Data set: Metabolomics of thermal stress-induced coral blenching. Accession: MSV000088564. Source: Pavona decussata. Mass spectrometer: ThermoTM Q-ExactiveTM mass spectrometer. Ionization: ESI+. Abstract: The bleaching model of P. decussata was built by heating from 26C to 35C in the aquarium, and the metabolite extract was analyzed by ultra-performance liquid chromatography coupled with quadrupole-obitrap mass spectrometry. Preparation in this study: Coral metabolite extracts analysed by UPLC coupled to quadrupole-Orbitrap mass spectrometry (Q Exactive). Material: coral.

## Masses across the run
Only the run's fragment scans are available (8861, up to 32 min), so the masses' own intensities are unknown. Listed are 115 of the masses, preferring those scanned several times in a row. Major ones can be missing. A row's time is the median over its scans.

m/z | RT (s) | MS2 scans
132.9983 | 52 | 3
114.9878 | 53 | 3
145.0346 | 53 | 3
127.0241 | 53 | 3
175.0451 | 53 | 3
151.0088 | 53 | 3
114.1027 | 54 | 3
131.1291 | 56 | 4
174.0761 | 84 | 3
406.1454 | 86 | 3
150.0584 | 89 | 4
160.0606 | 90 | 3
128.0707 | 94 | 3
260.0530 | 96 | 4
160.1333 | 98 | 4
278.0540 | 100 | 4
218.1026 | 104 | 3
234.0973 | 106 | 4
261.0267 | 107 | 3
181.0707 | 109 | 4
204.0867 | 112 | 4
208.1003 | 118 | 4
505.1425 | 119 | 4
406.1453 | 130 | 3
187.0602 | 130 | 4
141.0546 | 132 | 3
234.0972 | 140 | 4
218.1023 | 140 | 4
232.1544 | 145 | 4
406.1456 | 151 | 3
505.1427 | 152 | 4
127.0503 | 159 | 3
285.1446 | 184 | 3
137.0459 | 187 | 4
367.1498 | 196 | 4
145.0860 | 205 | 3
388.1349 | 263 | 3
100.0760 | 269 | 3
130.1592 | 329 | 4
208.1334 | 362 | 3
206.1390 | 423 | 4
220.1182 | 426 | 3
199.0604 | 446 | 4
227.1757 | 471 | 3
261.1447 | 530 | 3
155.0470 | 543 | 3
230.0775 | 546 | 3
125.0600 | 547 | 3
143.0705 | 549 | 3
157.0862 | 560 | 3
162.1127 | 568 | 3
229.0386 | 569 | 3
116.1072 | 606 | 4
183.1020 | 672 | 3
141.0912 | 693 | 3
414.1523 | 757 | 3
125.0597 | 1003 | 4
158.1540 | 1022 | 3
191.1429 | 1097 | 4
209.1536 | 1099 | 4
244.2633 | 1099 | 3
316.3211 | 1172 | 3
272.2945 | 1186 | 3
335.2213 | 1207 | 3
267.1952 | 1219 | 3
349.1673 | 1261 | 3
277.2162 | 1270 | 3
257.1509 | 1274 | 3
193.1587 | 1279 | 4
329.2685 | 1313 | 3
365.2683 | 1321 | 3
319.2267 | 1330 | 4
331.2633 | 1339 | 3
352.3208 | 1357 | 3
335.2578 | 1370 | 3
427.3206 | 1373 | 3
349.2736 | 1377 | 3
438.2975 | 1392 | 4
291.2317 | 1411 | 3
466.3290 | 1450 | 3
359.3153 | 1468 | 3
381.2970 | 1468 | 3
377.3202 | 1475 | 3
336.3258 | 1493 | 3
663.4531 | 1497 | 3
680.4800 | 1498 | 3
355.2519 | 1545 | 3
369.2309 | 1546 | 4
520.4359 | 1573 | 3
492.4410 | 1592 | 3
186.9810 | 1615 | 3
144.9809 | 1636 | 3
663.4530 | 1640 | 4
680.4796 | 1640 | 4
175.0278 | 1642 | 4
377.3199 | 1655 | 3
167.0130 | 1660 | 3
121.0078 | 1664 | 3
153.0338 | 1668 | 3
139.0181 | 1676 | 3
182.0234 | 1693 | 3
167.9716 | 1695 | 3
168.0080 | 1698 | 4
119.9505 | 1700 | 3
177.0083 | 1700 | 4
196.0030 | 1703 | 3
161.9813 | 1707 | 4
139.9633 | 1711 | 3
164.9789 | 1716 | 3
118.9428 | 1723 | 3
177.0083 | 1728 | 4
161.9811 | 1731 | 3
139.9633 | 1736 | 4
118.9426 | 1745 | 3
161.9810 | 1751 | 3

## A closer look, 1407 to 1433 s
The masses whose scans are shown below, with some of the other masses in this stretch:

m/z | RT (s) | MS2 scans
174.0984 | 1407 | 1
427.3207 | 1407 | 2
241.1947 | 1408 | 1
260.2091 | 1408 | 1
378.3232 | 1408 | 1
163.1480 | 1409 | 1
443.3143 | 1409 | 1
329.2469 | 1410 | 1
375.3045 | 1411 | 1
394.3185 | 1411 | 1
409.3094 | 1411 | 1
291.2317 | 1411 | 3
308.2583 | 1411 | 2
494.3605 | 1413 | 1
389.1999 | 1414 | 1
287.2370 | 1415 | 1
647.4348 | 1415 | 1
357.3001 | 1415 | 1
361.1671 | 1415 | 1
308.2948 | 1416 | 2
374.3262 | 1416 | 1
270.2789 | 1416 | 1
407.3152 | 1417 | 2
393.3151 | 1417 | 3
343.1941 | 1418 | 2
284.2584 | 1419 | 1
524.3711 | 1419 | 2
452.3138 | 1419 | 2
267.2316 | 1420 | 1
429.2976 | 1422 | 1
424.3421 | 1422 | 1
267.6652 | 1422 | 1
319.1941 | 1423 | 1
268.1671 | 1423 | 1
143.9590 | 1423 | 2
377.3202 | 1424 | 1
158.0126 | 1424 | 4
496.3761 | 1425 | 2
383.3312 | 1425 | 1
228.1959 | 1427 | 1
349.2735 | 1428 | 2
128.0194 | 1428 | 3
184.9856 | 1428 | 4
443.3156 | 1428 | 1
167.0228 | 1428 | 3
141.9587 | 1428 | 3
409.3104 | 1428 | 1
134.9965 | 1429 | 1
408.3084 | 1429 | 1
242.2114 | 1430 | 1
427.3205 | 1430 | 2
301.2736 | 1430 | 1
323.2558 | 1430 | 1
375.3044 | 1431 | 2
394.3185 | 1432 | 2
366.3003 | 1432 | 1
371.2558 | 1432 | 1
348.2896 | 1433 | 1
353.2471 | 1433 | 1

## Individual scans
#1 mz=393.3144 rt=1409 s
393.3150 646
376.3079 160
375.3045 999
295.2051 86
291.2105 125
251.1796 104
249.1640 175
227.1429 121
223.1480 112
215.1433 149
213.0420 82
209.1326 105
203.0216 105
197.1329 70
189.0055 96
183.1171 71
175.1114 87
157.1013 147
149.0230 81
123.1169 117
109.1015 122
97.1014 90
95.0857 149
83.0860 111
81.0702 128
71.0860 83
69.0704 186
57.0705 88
The ion is C28H41O+.
Assigned peaks:
m/z 393.3150 C28H41O+ (precursor)
m/z 375.3045 C28H39+
m/z 295.2051 C21H27O+
m/z 291.2105 C22H27+
m/z 251.1796 C19H23+
m/z 249.1640 C19H21+
m/z 227.1429 C16H19O+
m/z 223.1480 C17H19+
m/z 215.1433 C15H19O+
m/z 209.1326 C16H17+
m/z 197.1329 C15H17+
m/z 183.1171 C14H15+
m/z 175.1114 C12H15O+
m/z 157.1013 C12H13+
m/z 123.1169 C9H15+
m/z 109.1015 C8H13+
m/z 97.1014 C7H13+
m/z 95.0857 C7H11+
m/z 83.0860 C6H11+
m/z 81.0702 C6H9+
m/z 71.0860 C5H11+
m/z 69.0704 C5H9+
m/z 57.0705 C4H9+

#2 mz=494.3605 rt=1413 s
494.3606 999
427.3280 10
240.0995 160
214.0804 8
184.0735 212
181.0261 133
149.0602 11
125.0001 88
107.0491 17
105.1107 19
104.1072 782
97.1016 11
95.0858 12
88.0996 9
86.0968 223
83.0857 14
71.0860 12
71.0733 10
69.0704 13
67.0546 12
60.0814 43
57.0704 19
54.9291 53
Ion C25H53NO6P+, likely [M+H]+ of C25H52NO6P; structure open.
Assigned peaks:
m/z 494.3606 C25H53NO6P+ (precursor)
m/z 240.0995 C8H19NO5P+
m/z 184.0735 C5H15NO4P+
m/z 181.0261 C5H10O5P+
m/z 125.0001 C2H6O4P+
m/z 104.1072 C5H14NO+
m/z 86.0968 C5H12N+
m/z 60.0814 C3H10N+

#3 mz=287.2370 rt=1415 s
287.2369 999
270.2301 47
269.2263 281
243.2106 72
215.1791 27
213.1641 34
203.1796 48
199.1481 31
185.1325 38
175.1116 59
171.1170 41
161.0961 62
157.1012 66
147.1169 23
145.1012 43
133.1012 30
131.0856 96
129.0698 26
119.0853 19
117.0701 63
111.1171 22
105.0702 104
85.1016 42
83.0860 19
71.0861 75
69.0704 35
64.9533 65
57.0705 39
The ion is C20H31O+.
Assigned peaks:
m/z 287.2369 C20H31O+ (precursor)
m/z 269.2263 C20H29+
m/z 243.2106 C18H27+
m/z 215.1791 C16H23+
m/z 213.1641 C16H21+
m/z 203.1796 C15H23+
m/z 199.1481 C15H19+
m/z 185.1325 C14H17+
m/z 175.1116 C12H15O+
m/z 171.1170 C13H15+
m/z 161.0961 C11H13O+
m/z 157.1012 C12H13+
m/z 147.1169 C11H15+
m/z 145.1012 C11H13+
m/z 133.1012 C10H13+
m/z 131.0856 C10H11+
m/z 129.0698 C10H9+
m/z 119.0853 C9H11+
m/z 117.0701 C9H9+
m/z 111.1171 C8H15+
m/z 105.0702 C8H9+
m/z 85.1016 C6H13+
m/z 83.0860 C6H11+
m/z 71.0861 C5H11+
m/z 69.0704 C5H9+
m/z 57.0705 C4H9+

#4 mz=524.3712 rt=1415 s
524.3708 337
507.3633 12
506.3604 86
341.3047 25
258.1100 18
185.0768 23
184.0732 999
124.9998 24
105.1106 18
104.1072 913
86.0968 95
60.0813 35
lysophosphatidylcholine; LPC 18:0; C26H54NO7P; [M+H]+.
Assigned peaks:
m/z 524.3708 C26H55NO7P+ (precursor)
m/z 506.3604 C26H53NO6P+
m/z 184.0732 C5H15NO4P+
m/z 104.1072 C5H14NO+
m/z 86.0968 C5H12N+

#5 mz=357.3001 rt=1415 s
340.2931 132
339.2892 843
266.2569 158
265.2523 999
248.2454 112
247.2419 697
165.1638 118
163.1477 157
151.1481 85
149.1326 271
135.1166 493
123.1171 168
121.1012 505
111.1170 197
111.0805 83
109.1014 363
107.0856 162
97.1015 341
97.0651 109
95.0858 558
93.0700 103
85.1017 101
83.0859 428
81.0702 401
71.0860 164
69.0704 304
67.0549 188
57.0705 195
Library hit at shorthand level: MG 18:1 | C21H40O4 | [M+H]+.
Assigned peaks:
m/z 339.2892 C21H39O3+
m/z 265.2523 C18H33O+
m/z 247.2419 C18H31+
m/z 165.1638 C12H21+
m/z 163.1477 C12H19+
m/z 151.1481 C11H19+
m/z 149.1326 C11H17+
m/z 135.1166 C10H15+
m/z 123.1171 C9H15+
m/z 121.1012 C9H13+
m/z 111.1170 C8H15+
m/z 111.0805 C7H11O+
m/z 109.1014 C8H13+
m/z 107.0856 C8H11+
m/z 97.1015 C7H13+
m/z 97.0651 C6H9O+
m/z 95.0858 C7H11+
m/z 93.0700 C7H9+
m/z 85.1017 C6H13+
m/z 83.0859 C6H11+
m/z 81.0702 C6H9+
m/z 71.0860 C5H11+
m/z 69.0704 C5H9+
m/z 67.0549 C5H7+
m/z 57.0705 C4H9+

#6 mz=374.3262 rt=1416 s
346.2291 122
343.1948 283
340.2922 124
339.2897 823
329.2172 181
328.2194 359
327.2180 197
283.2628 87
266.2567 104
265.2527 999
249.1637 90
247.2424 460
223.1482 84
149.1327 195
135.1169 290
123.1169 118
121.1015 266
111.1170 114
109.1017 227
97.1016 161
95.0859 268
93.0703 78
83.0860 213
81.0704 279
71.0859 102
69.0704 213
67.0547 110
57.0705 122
Appears at about the same time as scan 5, and together they fit one molecule, C21H40O4, as [M+H]+ there and [M+NH4]+ here. That would make the ion C21H44NO4+.
Assigned peaks:
m/z 339.2897 C21H39O3+
m/z 283.2628 C18H35O2+
m/z 265.2527 C18H33O+
m/z 247.2424 C18H31+
m/z 149.1327 C11H17+
m/z 135.1169 C10H15+
m/z 123.1169 C9H15+
m/z 121.1015 C9H13+
m/z 111.1170 C8H15+
m/z 109.1017 C8H13+
m/z 97.1016 C7H13+
m/z 95.0859 C7H11+
m/z 93.0703 C7H9+
m/z 83.0860 C6H11+
m/z 81.0704 C6H9+
m/z 71.0859 C5H11+
m/z 69.0704 C5H9+
m/z 67.0547 C5H7+
m/z 57.0705 C4H9+

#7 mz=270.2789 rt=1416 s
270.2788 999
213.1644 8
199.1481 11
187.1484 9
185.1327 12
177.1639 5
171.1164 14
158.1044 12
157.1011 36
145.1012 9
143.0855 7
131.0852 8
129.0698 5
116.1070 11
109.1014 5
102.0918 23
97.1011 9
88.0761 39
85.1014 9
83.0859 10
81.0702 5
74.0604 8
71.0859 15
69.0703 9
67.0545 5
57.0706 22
Ion C17H36NO+, likely [M+H]+ of C17H35NO; structure open.
Chance of each structure for C17H35NO [M+H]+:
Heptadecanamide, CCCCCCCCCCCCCCCCC(N)=O: 0.39
something else: 0.61
Assigned peaks:
m/z 270.2788 C17H36NO+ (precursor)
m/z 116.1070 C6H14NO+
m/z 109.1014 C8H13+
m/z 102.0918 C5H12NO+
m/z 97.1011 C7H13+
m/z 88.0761 C4H10NO+
m/z 85.1014 C6H13+
m/z 83.0859 C6H11+
m/z 81.0702 C6H9+
m/z 74.0604 C3H8NO+
m/z 71.0859 C5H11+
m/z 69.0703 C5H9+
m/z 67.0545 C5H7+
m/z 57.0706 C4H9+

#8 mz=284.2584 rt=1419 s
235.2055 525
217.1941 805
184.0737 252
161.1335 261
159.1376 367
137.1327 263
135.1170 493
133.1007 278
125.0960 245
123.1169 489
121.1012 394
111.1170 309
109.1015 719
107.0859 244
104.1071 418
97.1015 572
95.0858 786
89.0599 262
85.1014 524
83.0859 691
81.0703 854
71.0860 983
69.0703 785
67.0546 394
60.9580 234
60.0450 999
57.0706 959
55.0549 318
The ion is C17H34NO2+.
Assigned peaks:
m/z 235.2055 C16H27O+
m/z 159.1376 C9H19O2+
m/z 137.1327 C10H17+
m/z 135.1170 C10H15+
m/z 133.1007 C10H13+
m/z 125.0960 C8H13O+
m/z 123.1169 C9H15+
m/z 121.1012 C9H13+
m/z 111.1170 C8H15+
m/z 109.1015 C8H13+
m/z 107.0859 C8H11+
m/z 104.1071 C5H14NO+
m/z 97.1015 C7H13+
m/z 95.0858 C7H11+
m/z 85.1014 C6H13+
m/z 83.0859 C6H11+
m/z 81.0703 C6H9+
m/z 71.0860 C5H11+
m/z 69.0703 C5H9+
m/z 67.0546 C5H7+
m/z 60.0450 C2H6NO+
m/z 57.0706 C4H9+
m/z 55.0549 C4H7+

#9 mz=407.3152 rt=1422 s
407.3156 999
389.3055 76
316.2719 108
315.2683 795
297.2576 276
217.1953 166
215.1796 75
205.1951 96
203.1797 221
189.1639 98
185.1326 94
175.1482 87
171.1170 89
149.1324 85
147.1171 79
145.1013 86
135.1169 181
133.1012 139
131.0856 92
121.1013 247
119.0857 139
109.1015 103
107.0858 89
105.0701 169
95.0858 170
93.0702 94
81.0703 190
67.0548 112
The ion is C25H43O4+.
Assigned peaks:
m/z 407.3156 C25H43O4+ (precursor)
m/z 389.3055 C25H41O3+
m/z 315.2683 C22H35O+
m/z 297.2576 C22H33+
m/z 217.1953 C16H25+
m/z 215.1796 C16H23+
m/z 205.1951 C15H25+
m/z 203.1797 C15H23+
m/z 189.1639 C14H21+
m/z 185.1326 C14H17+
m/z 175.1482 C13H19+
m/z 171.1170 C13H15+
m/z 149.1324 C11H17+
m/z 147.1171 C11H15+
m/z 145.1013 C11H13+
m/z 135.1169 C10H15+
m/z 133.1012 C10H13+
m/z 131.0856 C10H11+
m/z 121.1013 C9H13+
m/z 119.0857 C9H11+
m/z 109.1015 C8H13+
m/z 107.0858 C8H11+
m/z 105.0701 C8H9+
m/z 95.0858 C7H11+
m/z 93.0702 C7H9+
m/z 81.0703 C6H9+
m/z 67.0548 C5H7+

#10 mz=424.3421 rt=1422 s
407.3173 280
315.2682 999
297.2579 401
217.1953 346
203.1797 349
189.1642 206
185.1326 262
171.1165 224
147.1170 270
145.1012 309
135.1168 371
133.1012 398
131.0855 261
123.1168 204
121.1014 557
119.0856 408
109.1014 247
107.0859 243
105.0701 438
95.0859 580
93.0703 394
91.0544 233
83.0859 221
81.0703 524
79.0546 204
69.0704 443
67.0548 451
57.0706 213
Ion C25H46NO4+, likely [M+NH4]+ of C25H42O4; structure open.
Assigned peaks:
m/z 407.3173 C25H43O4+
m/z 315.2682 C22H35O+
m/z 297.2579 C22H33+
m/z 217.1953 C16H25+
m/z 203.1797 C15H23+
m/z 189.1642 C14H21+
m/z 185.1326 C14H17+
m/z 171.1165 C13H15+
m/z 147.1170 C11H15+
m/z 145.1012 C11H13+
m/z 135.1168 C10H15+
m/z 133.1012 C10H13+
m/z 131.0855 C10H11+
m/z 123.1168 C9H15+
m/z 121.1014 C9H13+
m/z 119.0856 C9H11+
m/z 109.1014 C8H13+
m/z 107.0859 C8H11+
m/z 105.0701 C8H9+
m/z 95.0859 C7H11+
m/z 93.0703 C7H9+
m/z 91.0544 C7H7+
m/z 83.0859 C6H11+
m/z 81.0703 C6H9+
m/z 79.0546 C6H7+
m/z 69.0704 C5H9+
m/z 67.0548 C5H7+
m/z 57.0706 C4H9+

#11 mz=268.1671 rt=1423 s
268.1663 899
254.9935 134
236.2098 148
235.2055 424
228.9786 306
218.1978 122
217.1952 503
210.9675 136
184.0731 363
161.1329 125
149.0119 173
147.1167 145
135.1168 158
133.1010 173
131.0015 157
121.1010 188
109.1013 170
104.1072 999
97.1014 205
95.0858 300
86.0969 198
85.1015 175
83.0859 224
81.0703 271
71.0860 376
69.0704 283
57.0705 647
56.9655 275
Fragments with one fitting formula: 161.1329 C12H17+, 147.1167 C11H15+, 135.1168 C10H15+, 133.1010 C10H13+, 121.1010 C9H13+, 109.1013 C8H13+, 104.1072 C5H14NO+, 97.1014 C7H13+, 95.0858 C7H11+, 86.0969 C5H12N+, 85.1015 C6H13+, 83.0859 C6H11+, 81.0703 C6H9+, 71.0860 C5H11+, 69.0704 C5H9+, 57.0705 C4H9+.

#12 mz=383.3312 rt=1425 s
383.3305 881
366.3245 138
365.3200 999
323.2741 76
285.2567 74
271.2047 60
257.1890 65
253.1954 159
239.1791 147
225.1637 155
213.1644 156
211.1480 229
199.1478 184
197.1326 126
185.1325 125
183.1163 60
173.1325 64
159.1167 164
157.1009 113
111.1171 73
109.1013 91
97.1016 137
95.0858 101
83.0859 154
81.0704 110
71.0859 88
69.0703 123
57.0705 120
The ion is C27H43O+.
Assigned peaks:
m/z 383.3305 C27H43O+ (precursor)
m/z 365.3200 C27H41+
m/z 323.2741 C24H35+
m/z 253.1954 C19H25+
m/z 239.1791 C18H23+
m/z 225.1637 C17H21+
m/z 213.1644 C16H21+
m/z 211.1480 C16H19+
m/z 199.1478 C15H19+
m/z 197.1326 C15H17+
m/z 185.1325 C14H17+
m/z 183.1163 C14H15+
m/z 173.1325 C13H17+
m/z 159.1167 C12H15+
m/z 157.1009 C12H13+
m/z 111.1171 C8H15+
m/z 109.1013 C8H13+
m/z 97.1016 C7H13+
m/z 95.0858 C7H11+
m/z 83.0859 C6H11+
m/z 81.0704 C6H9+
m/z 71.0859 C5H11+
m/z 69.0703 C5H9+
m/z 57.0705 C4H9+

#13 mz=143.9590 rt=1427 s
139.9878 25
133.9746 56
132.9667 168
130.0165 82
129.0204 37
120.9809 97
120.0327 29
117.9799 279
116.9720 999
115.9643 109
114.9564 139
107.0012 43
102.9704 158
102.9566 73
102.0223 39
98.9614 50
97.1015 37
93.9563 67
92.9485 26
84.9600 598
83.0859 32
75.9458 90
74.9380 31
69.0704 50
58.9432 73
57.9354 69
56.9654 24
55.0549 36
Likely inorganic or metal-containing ion.

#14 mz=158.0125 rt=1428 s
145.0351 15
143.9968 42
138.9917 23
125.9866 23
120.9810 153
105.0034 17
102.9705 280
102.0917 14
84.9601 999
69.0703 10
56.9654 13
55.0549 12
Probably not a sample metabolite as such: calcium adduct ion, CaC4H8NO3+.

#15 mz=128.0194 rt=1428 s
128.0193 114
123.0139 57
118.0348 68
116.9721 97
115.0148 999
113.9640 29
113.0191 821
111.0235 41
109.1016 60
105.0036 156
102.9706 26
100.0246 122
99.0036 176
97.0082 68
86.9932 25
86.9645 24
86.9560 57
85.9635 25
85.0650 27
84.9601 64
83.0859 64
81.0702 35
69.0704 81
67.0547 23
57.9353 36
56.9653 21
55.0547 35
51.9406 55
Precursor loses CO to 100.0246.

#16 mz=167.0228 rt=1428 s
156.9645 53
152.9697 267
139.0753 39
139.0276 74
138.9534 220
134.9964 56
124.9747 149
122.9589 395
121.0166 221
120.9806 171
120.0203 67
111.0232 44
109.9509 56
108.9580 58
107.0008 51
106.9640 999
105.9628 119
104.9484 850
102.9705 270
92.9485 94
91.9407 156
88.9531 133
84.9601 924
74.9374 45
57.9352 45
Likely inorganic or metal-containing ion.

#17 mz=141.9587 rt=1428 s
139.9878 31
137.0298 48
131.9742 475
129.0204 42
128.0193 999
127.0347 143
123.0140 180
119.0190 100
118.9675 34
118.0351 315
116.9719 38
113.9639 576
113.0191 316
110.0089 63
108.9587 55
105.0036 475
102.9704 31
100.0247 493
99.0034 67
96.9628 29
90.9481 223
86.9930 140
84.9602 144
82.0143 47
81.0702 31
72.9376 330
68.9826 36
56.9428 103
Probably not a sample metabolite as such: iron adduct ion, FeC3H4NO2+.

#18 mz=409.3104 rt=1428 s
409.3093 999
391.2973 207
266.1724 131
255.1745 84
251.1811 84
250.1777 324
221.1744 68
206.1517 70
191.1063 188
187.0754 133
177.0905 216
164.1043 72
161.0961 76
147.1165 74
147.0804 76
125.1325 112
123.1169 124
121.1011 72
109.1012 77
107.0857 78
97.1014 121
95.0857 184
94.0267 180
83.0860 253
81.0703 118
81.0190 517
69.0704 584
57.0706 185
Ion formula probably C28H41O2+.
Chance of each structure for C28H40O2 [M+H]+:
ganodesterone, CC(C)C(C)C=CC(C)C1CCC2C3=CC(=O)C4=CC(=O)CCC4(C)C3CCC21C: 0.28
something else: 0.72
Assigned peaks:
m/z 409.3093 C28H41O2+ (precursor)
m/z 255.1745 C18H23O+
m/z 191.1063 C12H15O2+
m/z 187.0754 C12H11O2+
m/z 177.0905 C11H13O2+
m/z 161.0961 C11H13O+
m/z 147.1165 C11H15+
m/z 147.0804 C10H11O+
m/z 125.1325 C9H17+
m/z 123.1169 C9H15+
m/z 121.1011 C9H13+
m/z 109.1012 C8H13+
m/z 107.0857 C8H11+
m/z 97.1014 C7H13+
m/z 95.0857 C7H11+
m/z 83.0860 C6H11+
m/z 81.0703 C6H9+
m/z 69.0704 C5H9+
m/z 57.0706 C4H9+

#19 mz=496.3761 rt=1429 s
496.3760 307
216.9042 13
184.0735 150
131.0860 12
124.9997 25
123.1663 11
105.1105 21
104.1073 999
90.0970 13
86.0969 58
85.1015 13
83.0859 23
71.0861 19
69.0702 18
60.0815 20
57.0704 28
Probably LPC O-17:0, C25H54NO6P, as [M+H]+.
Assigned peaks:
m/z 496.3760 C25H55NO6P+ (precursor)
m/z 184.0735 C5H15NO4P+
m/z 104.1073 C5H14NO+
m/z 86.0969 C5H12N+

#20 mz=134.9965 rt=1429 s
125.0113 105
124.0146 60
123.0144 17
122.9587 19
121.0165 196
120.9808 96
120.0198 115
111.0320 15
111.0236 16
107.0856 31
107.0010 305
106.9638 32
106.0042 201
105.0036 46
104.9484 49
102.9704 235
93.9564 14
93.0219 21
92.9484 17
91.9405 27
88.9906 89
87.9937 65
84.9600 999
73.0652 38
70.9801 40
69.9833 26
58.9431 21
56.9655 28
Likely metal adduct ion.

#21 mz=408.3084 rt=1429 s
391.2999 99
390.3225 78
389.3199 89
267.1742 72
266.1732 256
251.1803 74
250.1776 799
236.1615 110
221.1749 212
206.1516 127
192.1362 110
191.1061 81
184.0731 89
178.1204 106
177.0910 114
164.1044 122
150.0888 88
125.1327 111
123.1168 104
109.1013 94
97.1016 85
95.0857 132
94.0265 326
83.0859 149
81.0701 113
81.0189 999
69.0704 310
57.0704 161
Fragments with one fitting formula: 125.1327 C9H17+, 123.1168 C9H15+, 109.1013 C8H13+, 97.1016 C7H13+, 95.0857 C7H11+, 83.0859 C6H11+, 81.0701 C6H9+, 69.0704 C5H9+, 57.0704 C4H9+.

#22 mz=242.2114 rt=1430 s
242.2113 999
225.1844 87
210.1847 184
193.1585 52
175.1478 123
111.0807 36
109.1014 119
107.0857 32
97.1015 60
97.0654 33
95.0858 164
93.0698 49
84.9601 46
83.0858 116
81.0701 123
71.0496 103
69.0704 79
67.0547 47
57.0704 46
Tentatively methyl (Z)-13-aminotridec-8-enoate, COC(=O)CCCCCCC=CCCCCN or a related isomer (C14H27NO2, [M+H]+).
Assigned peaks:
m/z 242.2113 C14H28NO2+ (precursor)
m/z 225.1844 C14H25O2+
m/z 210.1847 C13H24NO+
m/z 193.1585 C13H21O+
m/z 175.1478 C13H19+
m/z 111.0807 C7H11O+
m/z 109.1014 C8H13+
m/z 107.0857 C8H11+
m/z 97.1015 C7H13+
m/z 97.0654 C6H9O+
m/z 95.0858 C7H11+
m/z 93.0698 C7H9+
m/z 83.0858 C6H11+
m/z 81.0701 C6H9+
m/z 71.0496 C4H7O+
m/z 69.0704 C5H9+
m/z 67.0547 C5H7+
m/z 57.0704 C4H9+

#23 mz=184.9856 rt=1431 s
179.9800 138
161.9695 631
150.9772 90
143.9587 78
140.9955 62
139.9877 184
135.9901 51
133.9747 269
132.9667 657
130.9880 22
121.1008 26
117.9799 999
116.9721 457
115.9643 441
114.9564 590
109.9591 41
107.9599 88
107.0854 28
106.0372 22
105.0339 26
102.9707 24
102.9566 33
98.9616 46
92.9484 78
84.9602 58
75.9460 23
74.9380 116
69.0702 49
Likely inorganic or metal-containing ion.

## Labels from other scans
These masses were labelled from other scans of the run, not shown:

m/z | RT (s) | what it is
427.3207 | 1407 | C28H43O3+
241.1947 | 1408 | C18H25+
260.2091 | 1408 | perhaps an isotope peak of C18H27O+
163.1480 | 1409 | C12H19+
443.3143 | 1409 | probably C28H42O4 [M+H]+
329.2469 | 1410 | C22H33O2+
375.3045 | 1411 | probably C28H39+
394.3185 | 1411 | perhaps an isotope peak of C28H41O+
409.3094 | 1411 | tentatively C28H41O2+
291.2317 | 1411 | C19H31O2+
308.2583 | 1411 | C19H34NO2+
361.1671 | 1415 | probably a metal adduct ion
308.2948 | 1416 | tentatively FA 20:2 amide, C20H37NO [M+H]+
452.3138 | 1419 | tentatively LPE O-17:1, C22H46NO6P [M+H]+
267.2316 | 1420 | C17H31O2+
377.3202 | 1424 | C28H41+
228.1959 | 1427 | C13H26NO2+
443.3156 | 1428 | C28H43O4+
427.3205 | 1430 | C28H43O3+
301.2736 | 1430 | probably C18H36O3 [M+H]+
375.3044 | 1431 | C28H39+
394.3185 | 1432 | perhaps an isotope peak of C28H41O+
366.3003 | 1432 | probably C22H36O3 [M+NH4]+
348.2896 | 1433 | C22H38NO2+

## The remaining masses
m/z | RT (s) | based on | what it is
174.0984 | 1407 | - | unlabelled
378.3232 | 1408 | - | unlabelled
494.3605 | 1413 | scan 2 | probably C25H52NO6P [M+H]+
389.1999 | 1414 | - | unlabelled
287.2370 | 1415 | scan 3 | C20H31O+
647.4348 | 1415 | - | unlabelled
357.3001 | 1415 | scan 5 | putatively MG 18:1, C21H40O4 [M+H]+
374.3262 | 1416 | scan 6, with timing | probably [M+NH4]+ of the molecule that gives 357.3001 (putatively MG 18:1)
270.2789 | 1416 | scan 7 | probably C17H35NO [M+H]+
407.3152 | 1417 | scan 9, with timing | probably [M+H]+ of the molecule that gives 424.3421 (C25H42O4)
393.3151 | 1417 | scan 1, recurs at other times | C28H41O+ (perhaps background, or a peak's tail)
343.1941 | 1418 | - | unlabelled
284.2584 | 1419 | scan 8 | C17H34NO2+
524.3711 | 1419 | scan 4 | LPC 18:0, C26H54NO7P [M+H]+
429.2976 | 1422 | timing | probably [M+Na]+ of the molecule that gives 424.3421 (C25H42O4)
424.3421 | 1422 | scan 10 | probably C25H42O4 [M+NH4]+
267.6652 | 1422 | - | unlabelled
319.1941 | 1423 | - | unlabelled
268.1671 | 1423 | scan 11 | unlabelled
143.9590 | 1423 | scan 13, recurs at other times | probably an inorganic or metal-containing ion (perhaps background, or a peak's tail)
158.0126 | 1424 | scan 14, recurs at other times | probably a calcium adduct ion (perhaps background, or a peak's tail)
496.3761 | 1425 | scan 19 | likely LPC O-17:0, C25H54NO6P [M+H]+
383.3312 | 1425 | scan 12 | C27H43O+
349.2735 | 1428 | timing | probably [M+H]+ of the molecule that gives 366.3003 (C22H36O3)
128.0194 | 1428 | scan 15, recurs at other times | unlabelled (perhaps background, or a peak's tail)
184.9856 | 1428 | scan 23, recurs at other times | probably an inorganic or metal-containing ion (perhaps background, or a peak's tail)
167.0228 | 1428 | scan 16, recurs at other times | probably an inorganic or metal-containing ion (perhaps background, or a peak's tail)
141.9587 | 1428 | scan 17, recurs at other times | probably an iron adduct ion (perhaps background, or a peak's tail)
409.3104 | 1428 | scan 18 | tentatively C28H41O2+
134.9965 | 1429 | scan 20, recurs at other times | probably a metal adduct ion (perhaps background, or a peak's tail)
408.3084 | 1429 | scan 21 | unlabelled
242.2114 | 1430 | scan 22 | tentatively methyl (Z)-13-aminotridec-8-enoate or an isomer, C14H27NO2 [M+H]+
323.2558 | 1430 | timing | probably [M+Na]+ of the molecule that gives 301.2736 (C18H36O3)
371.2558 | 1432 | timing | probably [M+Na]+ of the molecule that gives 366.3003 (C22H36O3)
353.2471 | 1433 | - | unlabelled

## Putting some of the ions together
- At 1415 s, 2 masses probably come from one molecule, putatively MG 18:1 (C21H40O4): 357.3001 [M+H]+ and 374.3262 [M+NH4]+.
- At 1422 s, 3 masses probably come from one molecule, C25H42O4: 424.3421 [M+NH4]+, 407.3152 [M+H]+ and 429.2976 [M+Na]+.
- At 1430 s, 2 masses probably come from one molecule, C18H36O3: 301.2736 [M+H]+ and 323.2558 [M+Na]+.
- At 1432 s, 3 masses probably come from one molecule, C22H36O3: 366.3003 [M+NH4]+, 349.2735 [M+H]+ and 371.2558 [M+Na]+.